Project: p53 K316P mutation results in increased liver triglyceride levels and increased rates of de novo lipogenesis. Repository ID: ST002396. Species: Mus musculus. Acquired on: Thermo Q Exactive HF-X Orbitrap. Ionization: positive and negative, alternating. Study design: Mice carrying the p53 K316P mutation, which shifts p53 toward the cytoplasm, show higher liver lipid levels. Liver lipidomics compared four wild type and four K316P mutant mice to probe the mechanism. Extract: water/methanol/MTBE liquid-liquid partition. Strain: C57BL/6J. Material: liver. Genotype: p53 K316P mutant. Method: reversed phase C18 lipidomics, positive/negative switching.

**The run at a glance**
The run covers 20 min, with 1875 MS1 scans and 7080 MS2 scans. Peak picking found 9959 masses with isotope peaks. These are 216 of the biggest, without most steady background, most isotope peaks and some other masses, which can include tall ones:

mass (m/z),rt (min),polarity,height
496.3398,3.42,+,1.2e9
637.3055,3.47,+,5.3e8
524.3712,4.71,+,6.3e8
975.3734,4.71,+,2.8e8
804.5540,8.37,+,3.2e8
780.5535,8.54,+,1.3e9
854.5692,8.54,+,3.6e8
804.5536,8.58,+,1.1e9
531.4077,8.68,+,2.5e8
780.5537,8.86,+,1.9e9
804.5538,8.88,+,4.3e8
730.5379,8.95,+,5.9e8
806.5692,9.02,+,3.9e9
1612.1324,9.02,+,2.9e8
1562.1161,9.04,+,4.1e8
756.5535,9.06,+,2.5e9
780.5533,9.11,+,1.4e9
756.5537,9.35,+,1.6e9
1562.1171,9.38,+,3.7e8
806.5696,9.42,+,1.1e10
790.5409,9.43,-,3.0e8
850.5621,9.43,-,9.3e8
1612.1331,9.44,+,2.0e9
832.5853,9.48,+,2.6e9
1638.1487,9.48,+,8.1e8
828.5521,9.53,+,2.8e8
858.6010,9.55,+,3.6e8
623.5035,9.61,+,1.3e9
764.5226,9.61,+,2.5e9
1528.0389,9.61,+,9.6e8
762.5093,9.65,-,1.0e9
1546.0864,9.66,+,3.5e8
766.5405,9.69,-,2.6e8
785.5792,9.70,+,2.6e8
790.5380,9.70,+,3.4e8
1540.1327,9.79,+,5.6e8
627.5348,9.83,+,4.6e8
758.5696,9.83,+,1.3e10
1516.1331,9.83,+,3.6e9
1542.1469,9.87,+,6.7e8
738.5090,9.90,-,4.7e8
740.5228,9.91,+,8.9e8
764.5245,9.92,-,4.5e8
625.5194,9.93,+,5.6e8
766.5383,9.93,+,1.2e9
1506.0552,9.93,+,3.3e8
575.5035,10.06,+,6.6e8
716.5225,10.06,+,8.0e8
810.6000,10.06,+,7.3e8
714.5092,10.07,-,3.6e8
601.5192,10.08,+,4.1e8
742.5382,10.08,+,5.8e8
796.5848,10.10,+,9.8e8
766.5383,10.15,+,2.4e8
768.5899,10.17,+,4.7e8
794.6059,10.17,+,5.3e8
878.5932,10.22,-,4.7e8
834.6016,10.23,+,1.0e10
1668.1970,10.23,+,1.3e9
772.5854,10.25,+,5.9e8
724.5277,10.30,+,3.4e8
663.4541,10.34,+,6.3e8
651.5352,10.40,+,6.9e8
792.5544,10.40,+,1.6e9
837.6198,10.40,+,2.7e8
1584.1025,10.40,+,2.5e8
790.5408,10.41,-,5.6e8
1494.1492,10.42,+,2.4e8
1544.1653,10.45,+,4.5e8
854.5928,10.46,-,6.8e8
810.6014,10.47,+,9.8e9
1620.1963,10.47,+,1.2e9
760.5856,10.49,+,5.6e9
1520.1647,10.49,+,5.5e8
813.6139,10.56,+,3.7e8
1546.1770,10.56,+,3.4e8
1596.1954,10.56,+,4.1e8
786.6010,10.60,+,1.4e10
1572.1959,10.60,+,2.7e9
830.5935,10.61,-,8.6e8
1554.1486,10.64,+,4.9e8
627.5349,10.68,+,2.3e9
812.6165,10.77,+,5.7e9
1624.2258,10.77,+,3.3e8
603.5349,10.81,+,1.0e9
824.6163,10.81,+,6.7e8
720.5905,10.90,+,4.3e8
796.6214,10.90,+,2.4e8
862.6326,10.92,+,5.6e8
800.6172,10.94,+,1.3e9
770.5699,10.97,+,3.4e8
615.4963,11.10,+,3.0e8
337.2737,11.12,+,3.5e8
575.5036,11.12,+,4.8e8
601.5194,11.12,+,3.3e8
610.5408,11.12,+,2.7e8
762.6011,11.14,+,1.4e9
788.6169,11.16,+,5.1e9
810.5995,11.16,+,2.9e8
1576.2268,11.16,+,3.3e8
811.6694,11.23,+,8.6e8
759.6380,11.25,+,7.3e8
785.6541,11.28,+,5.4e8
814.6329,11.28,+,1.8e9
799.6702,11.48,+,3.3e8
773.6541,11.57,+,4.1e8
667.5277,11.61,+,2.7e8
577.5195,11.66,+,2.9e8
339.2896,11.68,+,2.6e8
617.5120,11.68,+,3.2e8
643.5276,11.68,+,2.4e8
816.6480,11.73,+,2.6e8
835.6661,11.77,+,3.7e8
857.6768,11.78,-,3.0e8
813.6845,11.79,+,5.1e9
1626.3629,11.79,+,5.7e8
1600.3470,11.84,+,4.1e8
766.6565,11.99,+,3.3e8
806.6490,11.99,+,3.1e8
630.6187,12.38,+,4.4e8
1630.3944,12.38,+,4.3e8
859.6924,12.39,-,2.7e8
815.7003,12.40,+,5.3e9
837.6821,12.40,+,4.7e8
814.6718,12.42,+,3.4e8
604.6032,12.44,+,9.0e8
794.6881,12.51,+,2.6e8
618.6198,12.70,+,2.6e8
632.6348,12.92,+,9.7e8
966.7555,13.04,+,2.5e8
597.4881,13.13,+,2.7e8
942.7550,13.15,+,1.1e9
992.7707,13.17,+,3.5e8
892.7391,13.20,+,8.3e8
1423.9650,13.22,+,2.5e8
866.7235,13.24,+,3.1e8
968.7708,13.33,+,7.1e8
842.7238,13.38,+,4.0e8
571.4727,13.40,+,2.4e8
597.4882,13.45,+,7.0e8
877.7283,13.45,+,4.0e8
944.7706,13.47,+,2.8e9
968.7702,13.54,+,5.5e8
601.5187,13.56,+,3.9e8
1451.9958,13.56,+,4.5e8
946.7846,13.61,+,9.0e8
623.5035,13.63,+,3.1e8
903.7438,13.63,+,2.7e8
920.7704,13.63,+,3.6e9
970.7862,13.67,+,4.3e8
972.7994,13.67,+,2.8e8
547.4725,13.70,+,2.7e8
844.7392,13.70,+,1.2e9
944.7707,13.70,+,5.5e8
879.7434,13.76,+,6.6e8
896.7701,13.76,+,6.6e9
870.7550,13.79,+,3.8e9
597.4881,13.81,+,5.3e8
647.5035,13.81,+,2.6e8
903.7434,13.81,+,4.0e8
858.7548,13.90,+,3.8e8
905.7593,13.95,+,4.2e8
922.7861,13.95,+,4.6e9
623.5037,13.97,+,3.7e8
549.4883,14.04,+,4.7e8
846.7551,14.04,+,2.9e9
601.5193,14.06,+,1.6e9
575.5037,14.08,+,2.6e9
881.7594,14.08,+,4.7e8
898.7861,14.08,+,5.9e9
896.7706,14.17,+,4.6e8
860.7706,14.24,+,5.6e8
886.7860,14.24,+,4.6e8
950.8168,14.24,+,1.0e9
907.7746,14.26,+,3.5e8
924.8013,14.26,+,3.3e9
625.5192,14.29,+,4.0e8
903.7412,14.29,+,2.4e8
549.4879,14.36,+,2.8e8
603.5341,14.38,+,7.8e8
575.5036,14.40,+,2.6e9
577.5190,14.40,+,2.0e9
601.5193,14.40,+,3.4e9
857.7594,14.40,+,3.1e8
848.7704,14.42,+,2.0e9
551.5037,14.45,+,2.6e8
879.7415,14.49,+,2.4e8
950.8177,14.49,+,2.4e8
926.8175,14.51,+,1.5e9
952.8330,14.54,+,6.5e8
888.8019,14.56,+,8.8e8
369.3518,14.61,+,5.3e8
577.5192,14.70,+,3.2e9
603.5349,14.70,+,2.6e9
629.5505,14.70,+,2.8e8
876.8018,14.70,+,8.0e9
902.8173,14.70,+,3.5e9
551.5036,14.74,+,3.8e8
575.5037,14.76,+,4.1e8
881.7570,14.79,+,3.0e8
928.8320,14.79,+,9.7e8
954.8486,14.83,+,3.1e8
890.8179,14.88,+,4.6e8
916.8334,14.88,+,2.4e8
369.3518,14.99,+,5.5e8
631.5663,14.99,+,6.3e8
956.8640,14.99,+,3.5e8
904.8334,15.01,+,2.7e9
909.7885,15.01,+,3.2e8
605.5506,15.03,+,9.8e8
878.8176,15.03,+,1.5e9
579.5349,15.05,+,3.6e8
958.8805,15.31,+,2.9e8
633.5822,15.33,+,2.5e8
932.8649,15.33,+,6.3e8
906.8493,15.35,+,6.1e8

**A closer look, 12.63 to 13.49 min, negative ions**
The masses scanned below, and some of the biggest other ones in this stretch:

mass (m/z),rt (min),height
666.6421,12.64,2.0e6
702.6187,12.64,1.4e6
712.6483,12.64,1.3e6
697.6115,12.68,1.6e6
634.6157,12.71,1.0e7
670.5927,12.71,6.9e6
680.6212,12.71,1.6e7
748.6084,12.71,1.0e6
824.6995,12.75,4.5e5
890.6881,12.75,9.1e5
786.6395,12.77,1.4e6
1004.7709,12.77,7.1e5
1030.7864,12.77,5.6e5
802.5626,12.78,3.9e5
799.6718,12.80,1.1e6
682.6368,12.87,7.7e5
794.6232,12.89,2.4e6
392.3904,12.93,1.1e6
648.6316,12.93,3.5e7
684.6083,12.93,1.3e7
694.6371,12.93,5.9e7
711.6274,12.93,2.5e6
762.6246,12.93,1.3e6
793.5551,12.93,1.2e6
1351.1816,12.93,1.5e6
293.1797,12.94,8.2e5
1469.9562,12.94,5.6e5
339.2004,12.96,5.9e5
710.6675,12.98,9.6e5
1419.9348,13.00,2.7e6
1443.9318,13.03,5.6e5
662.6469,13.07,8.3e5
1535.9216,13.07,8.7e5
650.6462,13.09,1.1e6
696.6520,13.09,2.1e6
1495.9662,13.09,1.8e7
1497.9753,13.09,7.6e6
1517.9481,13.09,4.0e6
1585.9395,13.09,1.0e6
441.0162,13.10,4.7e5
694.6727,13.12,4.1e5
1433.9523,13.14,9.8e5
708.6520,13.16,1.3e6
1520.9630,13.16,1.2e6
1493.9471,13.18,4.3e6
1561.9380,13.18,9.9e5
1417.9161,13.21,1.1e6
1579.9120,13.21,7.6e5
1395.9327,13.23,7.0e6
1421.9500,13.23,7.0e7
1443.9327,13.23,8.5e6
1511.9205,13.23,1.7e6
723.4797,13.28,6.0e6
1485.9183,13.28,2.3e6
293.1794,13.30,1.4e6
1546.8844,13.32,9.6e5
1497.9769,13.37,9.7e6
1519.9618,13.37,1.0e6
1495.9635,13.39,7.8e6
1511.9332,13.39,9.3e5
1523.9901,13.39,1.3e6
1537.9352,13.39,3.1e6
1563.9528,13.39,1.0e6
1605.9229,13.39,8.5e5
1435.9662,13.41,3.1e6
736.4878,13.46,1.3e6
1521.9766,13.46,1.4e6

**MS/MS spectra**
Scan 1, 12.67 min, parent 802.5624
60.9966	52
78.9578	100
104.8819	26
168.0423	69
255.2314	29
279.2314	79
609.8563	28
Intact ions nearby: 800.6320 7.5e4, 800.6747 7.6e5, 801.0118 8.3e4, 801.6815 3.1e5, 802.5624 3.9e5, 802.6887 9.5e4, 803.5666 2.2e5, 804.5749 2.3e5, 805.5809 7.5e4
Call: Best ion formula, uncertain: C43H81NO10P-.

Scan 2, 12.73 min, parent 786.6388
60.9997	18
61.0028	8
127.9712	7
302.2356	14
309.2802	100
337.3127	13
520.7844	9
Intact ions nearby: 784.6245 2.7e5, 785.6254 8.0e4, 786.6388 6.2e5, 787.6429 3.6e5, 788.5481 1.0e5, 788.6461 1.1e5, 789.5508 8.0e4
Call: C45H89NO7P-; most likely C45H90NO7P as [M-H]-. No structure assigned. (p = 0.90).
Peak formulas, by exact mass:
  302.2356 C16H32NO4-
  309.2802 C20H37O2-
  337.3127 C22H41O2-

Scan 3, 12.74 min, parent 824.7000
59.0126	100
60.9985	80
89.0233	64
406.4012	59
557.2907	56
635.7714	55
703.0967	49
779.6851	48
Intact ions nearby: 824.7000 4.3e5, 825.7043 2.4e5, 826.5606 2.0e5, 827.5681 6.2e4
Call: Best ion formula, uncertain: C49H94NO8-. This ion alone may not settle the call. Much of the strong signal is not assigned to this ion.

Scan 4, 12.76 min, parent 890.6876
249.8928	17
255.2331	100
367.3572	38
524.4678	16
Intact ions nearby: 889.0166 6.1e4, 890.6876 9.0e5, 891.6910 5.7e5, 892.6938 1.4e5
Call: C49H97NO10P-; most likely C48H96NO8P as [M+HCOO]-. No structure assigned. (p = 0.78).
Peak formulas, by exact mass:
  255.2331 C16H31O2-

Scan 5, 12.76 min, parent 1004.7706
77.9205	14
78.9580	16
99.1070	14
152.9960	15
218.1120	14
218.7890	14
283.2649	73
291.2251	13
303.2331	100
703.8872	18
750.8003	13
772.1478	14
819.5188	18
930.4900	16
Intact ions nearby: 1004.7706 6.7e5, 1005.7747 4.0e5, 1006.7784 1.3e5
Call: Best ion formula, uncertain: C59H107NO9P-. (p = 0.51).
Peak formulas, by exact mass:
  152.9960 C3H6O5P-
  283.2649 C18H35O2-
  303.2331 C20H31O2-
Possible structures for C59H108NO9P [M-H]- (probability):
  0.10 CCC=CCC=CCC=CCC=CCCCCCCC(=O)OCC(COP(=O)(O)OCCNC(=O)CCCCCCCCCCCCCCC)OC(=O)CCCCCCCCCCCCCCCCC
  0.07 CCC=CCC=CCC=CCC=CCCCCCCC(=O)OC(COC(=O)CCCCCCCCCCCCCCCCC)COP(=O)(O)OCCNC(=O)CCCCCCCCCCCCCCC
  0.83 not listed

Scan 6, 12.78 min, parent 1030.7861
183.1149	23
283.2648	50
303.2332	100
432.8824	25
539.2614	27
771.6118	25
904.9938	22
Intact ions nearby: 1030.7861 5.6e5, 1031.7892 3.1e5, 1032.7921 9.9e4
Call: Best ion formula, uncertain: C61H109NO9P-. (p = 0.68).
Peak formulas, by exact mass:
  283.2648 C18H35O2-
  303.2332 C20H31O2-
  771.6118 C48H84O5P-
Possible structures for C61H110NO9P [M-H]- (probability):
  0.10 CCC=CCC=CCC=CCC=CCCCCCCC(=O)OC(COC(=O)CCCCCCCCCCCCCCCCC)COP(=O)(O)OCCNC(=O)CCCCCCCCCC=CCCCCCC
  0.05 CCC=CCC=CCC=CCC=CCCCCCCC(=O)OC(COC(=O)CCCCCCCCCCCCCCCCC)COP(=O)(O)OCCNC(=O)CCCCCCCC=CCCCCCCCC
  0.05 CCCCCC=CCC=CCC=CCC=CCCCC(=O)OC(COC(=O)CCCCCCCCCCCCCCCCC)COP(=O)(O)OCCNC(=O)CCCCCCCC=CCCCCCCCC
  0.04 CCCCCC=CCC=CCC=CCC=CCCCC(=O)OC(COC(=O)CCCCCCCCCCCCCCCCC)COP(=O)(O)OCCNC(=O)CCCCCCCCCC=CCCCCCC
  0.04 CCC=CCC=CCC=CCC=CCCCCCCC(=O)OCC(COP(=O)(O)OCCNC(=O)CCCCCCCCCCCCC)OC(=O)CCCCCCCCCCCC=CCCCCCCCC
  0.72 not listed

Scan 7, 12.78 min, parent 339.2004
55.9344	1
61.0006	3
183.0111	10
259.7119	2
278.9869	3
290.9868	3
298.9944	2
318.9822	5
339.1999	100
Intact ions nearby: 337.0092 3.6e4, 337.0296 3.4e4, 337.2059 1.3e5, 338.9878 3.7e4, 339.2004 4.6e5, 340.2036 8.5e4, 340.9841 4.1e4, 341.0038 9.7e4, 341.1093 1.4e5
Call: C19H31O3S-; most likely C19H32O3S as [M-H]-. No structure assigned.

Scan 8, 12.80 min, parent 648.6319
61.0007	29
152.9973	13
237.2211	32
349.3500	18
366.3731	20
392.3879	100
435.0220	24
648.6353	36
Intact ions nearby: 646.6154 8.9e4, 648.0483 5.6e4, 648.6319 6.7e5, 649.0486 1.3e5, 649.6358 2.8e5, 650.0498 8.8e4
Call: Ion formula C42H82NO3-; adduct and structure open. A better scan would help confirm this.

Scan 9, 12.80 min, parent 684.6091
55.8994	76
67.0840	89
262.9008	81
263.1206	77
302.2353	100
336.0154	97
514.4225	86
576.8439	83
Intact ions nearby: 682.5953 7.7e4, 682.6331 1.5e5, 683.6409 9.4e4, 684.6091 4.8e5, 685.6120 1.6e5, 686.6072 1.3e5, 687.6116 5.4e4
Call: Elutes with scan 8, and the two masses fit one molecule, C42H83NO3, as [M-H]- there and [M+Cl]- here. So this ion is probably C42H83ClNO3-.

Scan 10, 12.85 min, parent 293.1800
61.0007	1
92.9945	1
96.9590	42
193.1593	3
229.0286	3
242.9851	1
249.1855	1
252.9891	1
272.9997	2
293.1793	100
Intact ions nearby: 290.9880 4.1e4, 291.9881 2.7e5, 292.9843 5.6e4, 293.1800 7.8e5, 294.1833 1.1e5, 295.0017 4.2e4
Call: C14H29O4S-; most likely C14H30O4S as [M-H]-. No structure assigned.

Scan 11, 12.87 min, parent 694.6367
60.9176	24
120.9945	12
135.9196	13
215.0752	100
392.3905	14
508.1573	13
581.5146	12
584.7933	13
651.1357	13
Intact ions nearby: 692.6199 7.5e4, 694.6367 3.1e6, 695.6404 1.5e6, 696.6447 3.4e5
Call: Elutes with scan 8, and together they fit one molecule, C42H83NO3, as [M-H]- there and [M+HCOO]- here. That would make the ion C43H84NO5-.

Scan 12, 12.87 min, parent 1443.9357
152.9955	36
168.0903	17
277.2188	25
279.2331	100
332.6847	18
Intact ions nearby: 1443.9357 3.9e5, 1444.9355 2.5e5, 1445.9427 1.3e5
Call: Probably CL 72:10, C81H138O17P2, as [M-H]-. (p = 0.78).
Peak formulas, by exact mass:
  152.9955 C3H6O5P-
  277.2188 C18H29O2-
  279.2331 C18H31O2-

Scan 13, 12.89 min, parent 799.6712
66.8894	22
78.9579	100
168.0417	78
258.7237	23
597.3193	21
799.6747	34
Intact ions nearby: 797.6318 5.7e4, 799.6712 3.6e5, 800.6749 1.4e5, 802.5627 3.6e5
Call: Best ion formula, uncertain: C46H92N2O6P-.

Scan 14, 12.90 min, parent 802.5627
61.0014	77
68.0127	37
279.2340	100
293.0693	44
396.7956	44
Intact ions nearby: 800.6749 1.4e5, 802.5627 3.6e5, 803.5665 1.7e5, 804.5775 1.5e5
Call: Probably PC 34:2, C42H80NO8P, as [M+HCOO]-.

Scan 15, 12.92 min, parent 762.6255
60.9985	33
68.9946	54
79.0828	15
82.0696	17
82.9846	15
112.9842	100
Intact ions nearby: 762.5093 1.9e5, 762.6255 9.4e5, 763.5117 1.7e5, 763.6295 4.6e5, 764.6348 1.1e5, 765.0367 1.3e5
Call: Comes out with scan 8, and the two masses fit one molecule, C42H83NO3, as [M-H]- there and [M+CF3COO]- here. From this scan alone: Best ion formula, uncertain: C44H85NNaO7-. This ion alone may not settle the call.

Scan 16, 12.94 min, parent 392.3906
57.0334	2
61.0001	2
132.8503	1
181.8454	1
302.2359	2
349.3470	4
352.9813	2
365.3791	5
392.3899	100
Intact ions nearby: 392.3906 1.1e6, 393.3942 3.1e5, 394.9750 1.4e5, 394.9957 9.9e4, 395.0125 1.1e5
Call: Best ion formula, uncertain: C26H50NO-.

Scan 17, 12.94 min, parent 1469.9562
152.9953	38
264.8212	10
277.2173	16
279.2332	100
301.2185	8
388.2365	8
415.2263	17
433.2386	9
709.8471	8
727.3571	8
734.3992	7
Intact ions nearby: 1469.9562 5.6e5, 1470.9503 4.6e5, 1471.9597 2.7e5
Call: Best ion formula, uncertain: C83H139O17P2-. (p = 0.66).
Peak formulas, by exact mass:
  277.2173 C18H29O2-
  279.2332 C18H31O2-
  301.2185 C20H29O2-
  415.2263 C21H36O6P-

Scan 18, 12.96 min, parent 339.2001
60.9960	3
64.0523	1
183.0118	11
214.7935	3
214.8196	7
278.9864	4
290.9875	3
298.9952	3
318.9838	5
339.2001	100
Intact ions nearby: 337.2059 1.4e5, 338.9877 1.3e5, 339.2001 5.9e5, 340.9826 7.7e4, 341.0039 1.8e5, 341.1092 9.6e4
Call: C19H31O3S-; most likely C19H32O3S as [M-H]-. No structure assigned.

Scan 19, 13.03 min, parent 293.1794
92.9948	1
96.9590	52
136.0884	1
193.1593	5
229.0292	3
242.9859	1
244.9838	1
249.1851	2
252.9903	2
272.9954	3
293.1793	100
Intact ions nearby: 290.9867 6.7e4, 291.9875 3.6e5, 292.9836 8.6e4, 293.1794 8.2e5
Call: C14H29O4S-; most likely C14H30O4S as [M-H]-. No structure assigned.

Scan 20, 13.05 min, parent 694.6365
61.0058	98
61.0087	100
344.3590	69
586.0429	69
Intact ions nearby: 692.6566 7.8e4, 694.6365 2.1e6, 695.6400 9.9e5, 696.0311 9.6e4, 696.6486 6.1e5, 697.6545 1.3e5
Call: This mass peaks at the same time as that of scan 8, and the two masses fit one molecule, C42H83NO3, as [M-H]- there and [M+HCOO]- here. The ion is then C43H84NO5-.

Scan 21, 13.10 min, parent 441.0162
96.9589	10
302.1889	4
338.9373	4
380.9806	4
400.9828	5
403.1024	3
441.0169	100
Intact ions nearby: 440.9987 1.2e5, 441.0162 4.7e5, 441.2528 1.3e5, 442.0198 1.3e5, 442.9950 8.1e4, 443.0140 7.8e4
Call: Likely inorganic or metal-containing ion. (p = 0.65)

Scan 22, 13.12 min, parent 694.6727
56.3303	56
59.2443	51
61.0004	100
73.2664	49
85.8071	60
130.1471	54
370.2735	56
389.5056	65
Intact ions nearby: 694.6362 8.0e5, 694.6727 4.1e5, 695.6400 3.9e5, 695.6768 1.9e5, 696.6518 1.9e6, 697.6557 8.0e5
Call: Best ion formula, uncertain: C44H88NO4-. Much of the strong signal is not assigned to this ion. The spectrum may be mixed.

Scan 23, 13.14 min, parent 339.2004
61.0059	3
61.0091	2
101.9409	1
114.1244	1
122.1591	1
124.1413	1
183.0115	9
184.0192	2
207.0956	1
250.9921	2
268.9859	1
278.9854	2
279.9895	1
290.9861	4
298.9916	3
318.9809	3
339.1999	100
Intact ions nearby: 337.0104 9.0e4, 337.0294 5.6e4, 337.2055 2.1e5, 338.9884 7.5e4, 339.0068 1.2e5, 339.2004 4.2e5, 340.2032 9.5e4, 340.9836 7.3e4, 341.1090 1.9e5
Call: C19H31O3S-; most likely C19H32O3S as [M-H]-. No structure assigned.

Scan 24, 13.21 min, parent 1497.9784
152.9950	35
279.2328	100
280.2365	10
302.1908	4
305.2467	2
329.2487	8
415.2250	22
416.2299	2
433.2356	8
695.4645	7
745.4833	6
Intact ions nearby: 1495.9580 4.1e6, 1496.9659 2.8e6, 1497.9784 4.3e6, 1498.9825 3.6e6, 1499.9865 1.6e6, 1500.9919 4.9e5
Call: A weak lead: CL 76:12, C85H142O17P2, [M-H]-. The selected precursor is its M+2 isotope peak. (p = 0.70)

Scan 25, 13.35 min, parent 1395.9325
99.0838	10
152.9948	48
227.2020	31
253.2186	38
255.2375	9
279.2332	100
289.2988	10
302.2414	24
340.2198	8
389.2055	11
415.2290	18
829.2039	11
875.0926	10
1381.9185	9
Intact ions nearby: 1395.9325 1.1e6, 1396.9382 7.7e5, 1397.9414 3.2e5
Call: Best ion formula, uncertain: C77H137O17P2-. (p = 0.53).
Peak formulas, by exact mass:
  227.2020 C14H27O2-
  253.2186 C16H29O2-
  279.2332 C18H31O2-
  1381.9185 C76H135O17P2- (loss of CH2)

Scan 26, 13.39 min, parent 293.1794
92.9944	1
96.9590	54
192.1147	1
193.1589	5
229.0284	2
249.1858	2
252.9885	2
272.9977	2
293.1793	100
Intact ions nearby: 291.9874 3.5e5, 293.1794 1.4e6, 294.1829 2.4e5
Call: C14H29O4S-; most likely C14H30O4S as [M-H]-. No structure assigned.

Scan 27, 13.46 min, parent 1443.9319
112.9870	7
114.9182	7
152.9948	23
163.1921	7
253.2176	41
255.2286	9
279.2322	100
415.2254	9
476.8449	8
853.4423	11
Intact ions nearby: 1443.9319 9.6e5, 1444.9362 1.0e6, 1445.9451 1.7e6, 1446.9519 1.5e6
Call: Best ion formula, uncertain: C79H138NaO17P2-. (p = 0.79). Likely class: Glycerophospholipids. This ion alone may not settle the call.
Peak formulas, by exact mass:
  112.9870 C2H2NaO4-
  152.9948 CH7NaO5P-
  253.2176 C16H29O2-
  279.2322 C16H32NaO2-

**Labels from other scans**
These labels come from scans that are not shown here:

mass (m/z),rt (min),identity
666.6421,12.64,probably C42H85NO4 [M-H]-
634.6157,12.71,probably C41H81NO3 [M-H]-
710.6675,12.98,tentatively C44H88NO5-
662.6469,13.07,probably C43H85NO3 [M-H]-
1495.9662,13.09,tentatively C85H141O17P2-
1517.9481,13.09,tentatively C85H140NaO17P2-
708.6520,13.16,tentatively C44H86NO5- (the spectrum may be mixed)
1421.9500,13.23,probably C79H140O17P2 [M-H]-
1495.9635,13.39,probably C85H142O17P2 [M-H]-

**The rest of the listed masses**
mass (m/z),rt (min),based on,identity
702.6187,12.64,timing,probably [M+Cl]- of the molecule that gives 666.6421 (C42H85NO4)
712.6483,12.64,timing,probably [M+HCOO]- of the molecule that gives 666.6421 (C42H85NO4)
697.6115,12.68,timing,probably [M+NO3]- of the molecule that gives 634.6157 (C41H81NO3)
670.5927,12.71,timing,probably [M+Cl]- of the molecule that gives 634.6157 (C41H81NO3)
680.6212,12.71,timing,probably [M+HCOO]- of the molecule that gives 634.6157 (C41H81NO3)
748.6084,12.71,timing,probably [M+CF3COO]- of the molecule that gives 634.6157 (C41H81NO3)
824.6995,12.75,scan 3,tentatively C49H94NO8- (the spectrum may be mixed)
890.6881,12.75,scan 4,probably C48H96NO8P [M+HCOO]-
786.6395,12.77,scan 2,probably C45H90NO7P [M-H]-
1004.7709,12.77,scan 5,tentatively C59H107NO9P-
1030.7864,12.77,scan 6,tentatively C61H109NO9P-
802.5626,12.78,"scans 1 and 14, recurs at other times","likely PC 34:2, C42H80NO8P [M+HCOO]- (perhaps background, or a peak's tail)"
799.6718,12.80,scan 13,tentatively C46H92N2O6P-
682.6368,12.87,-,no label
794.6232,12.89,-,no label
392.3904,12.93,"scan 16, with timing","C26H50NO-, probably an in-source fragment of the molecule that gives 694.6371 (tentatively C42H83NO3)"
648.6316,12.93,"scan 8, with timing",probably [M-H]- of the molecule that gives 694.6371 (tentatively C42H83NO3)
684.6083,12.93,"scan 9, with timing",probably [M+Cl]- of the molecule that gives 694.6371 (tentatively C42H83NO3)
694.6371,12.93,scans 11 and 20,"tentatively C43H84NO5-, which with 648.6316, 684.6083, 711.6274, 762.6246 and 392.3904 fits [M+HCOO]- of C42H83NO3"
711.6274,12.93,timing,probably [M+NO3]- of the molecule that gives 694.6371 (tentatively C42H83NO3)
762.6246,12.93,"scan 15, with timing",probably [M+HCOO+HCOONa]- of the molecule that gives 694.6371 (tentatively C42H83NO3)
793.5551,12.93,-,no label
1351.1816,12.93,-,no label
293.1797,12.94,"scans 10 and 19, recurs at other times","probably C14H30O4S [M-H]- (perhaps background, or a peak's tail)"
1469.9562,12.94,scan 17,tentatively C83H139O17P2-
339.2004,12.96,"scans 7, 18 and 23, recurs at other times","probably C19H32O3S [M-H]- (perhaps background, or a peak's tail)"
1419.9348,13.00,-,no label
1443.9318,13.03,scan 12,"likely CL 72:10, C81H138O17P2 [M-H]-"
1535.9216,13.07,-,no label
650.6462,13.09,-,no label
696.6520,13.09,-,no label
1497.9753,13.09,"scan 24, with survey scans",probably an isotope peak of 1495.9662
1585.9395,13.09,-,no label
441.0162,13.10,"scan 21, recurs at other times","probably an inorganic or metal-containing ion (perhaps background, or a peak's tail)"
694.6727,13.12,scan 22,tentatively C44H88NO4- (the spectrum may be mixed)
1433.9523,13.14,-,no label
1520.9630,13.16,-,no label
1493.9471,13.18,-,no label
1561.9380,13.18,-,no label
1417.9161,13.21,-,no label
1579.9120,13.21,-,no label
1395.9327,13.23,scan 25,tentatively C77H137O17P2-
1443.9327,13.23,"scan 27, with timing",probably [M+Na-2H]- of the molecule that gives 1421.9500 (C79H140O17P2)
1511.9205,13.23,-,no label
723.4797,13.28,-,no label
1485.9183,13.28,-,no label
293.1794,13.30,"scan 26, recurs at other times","probably C14H30O4S [M-H]- (perhaps background, or a peak's tail)"
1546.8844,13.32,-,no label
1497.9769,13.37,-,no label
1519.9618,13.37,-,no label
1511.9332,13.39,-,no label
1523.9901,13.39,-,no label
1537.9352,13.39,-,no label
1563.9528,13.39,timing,probably [M-H+HCOONa]- of the molecule that gives 1495.9635 (C85H142O17P2)
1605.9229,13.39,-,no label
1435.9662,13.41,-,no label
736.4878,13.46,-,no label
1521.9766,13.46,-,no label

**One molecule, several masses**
- At 12.64 min, 3 masses probably come from one molecule, C42H85NO4: 666.6421 [M-H]-, 712.6483 [M+HCOO]- and 702.6187 [M+Cl]-.
- At 12.71 min, 5 masses probably come from one molecule, C41H81NO3: 634.6157 [M-H]-, 680.6212 [M+HCOO]-, 670.5927 [M+Cl]-, 697.6115 [M+NO3]- and 748.6084 [M+CF3COO]-.
- At 12.93 min, 6 masses probably come from one molecule, C42H83NO3: 694.6371 [M+HCOO]-, 648.6316 [M-H]-, 684.6083 [M+Cl]-, 711.6274 [M+NO3]-, 762.6246 [M+HCOO+HCOONa]- and 392.3904 fragment.
- At 13.23 min, 2 masses probably come from one molecule, C79H140O17P2: 1421.9500 [M-H]- and 1443.9327 [M+Na-2H]-.
- At 13.39 min, 2 masses probably come from one molecule, C85H142O17P2: 1495.9635 [M-H]- and 1563.9528 [M-H+HCOONa]-.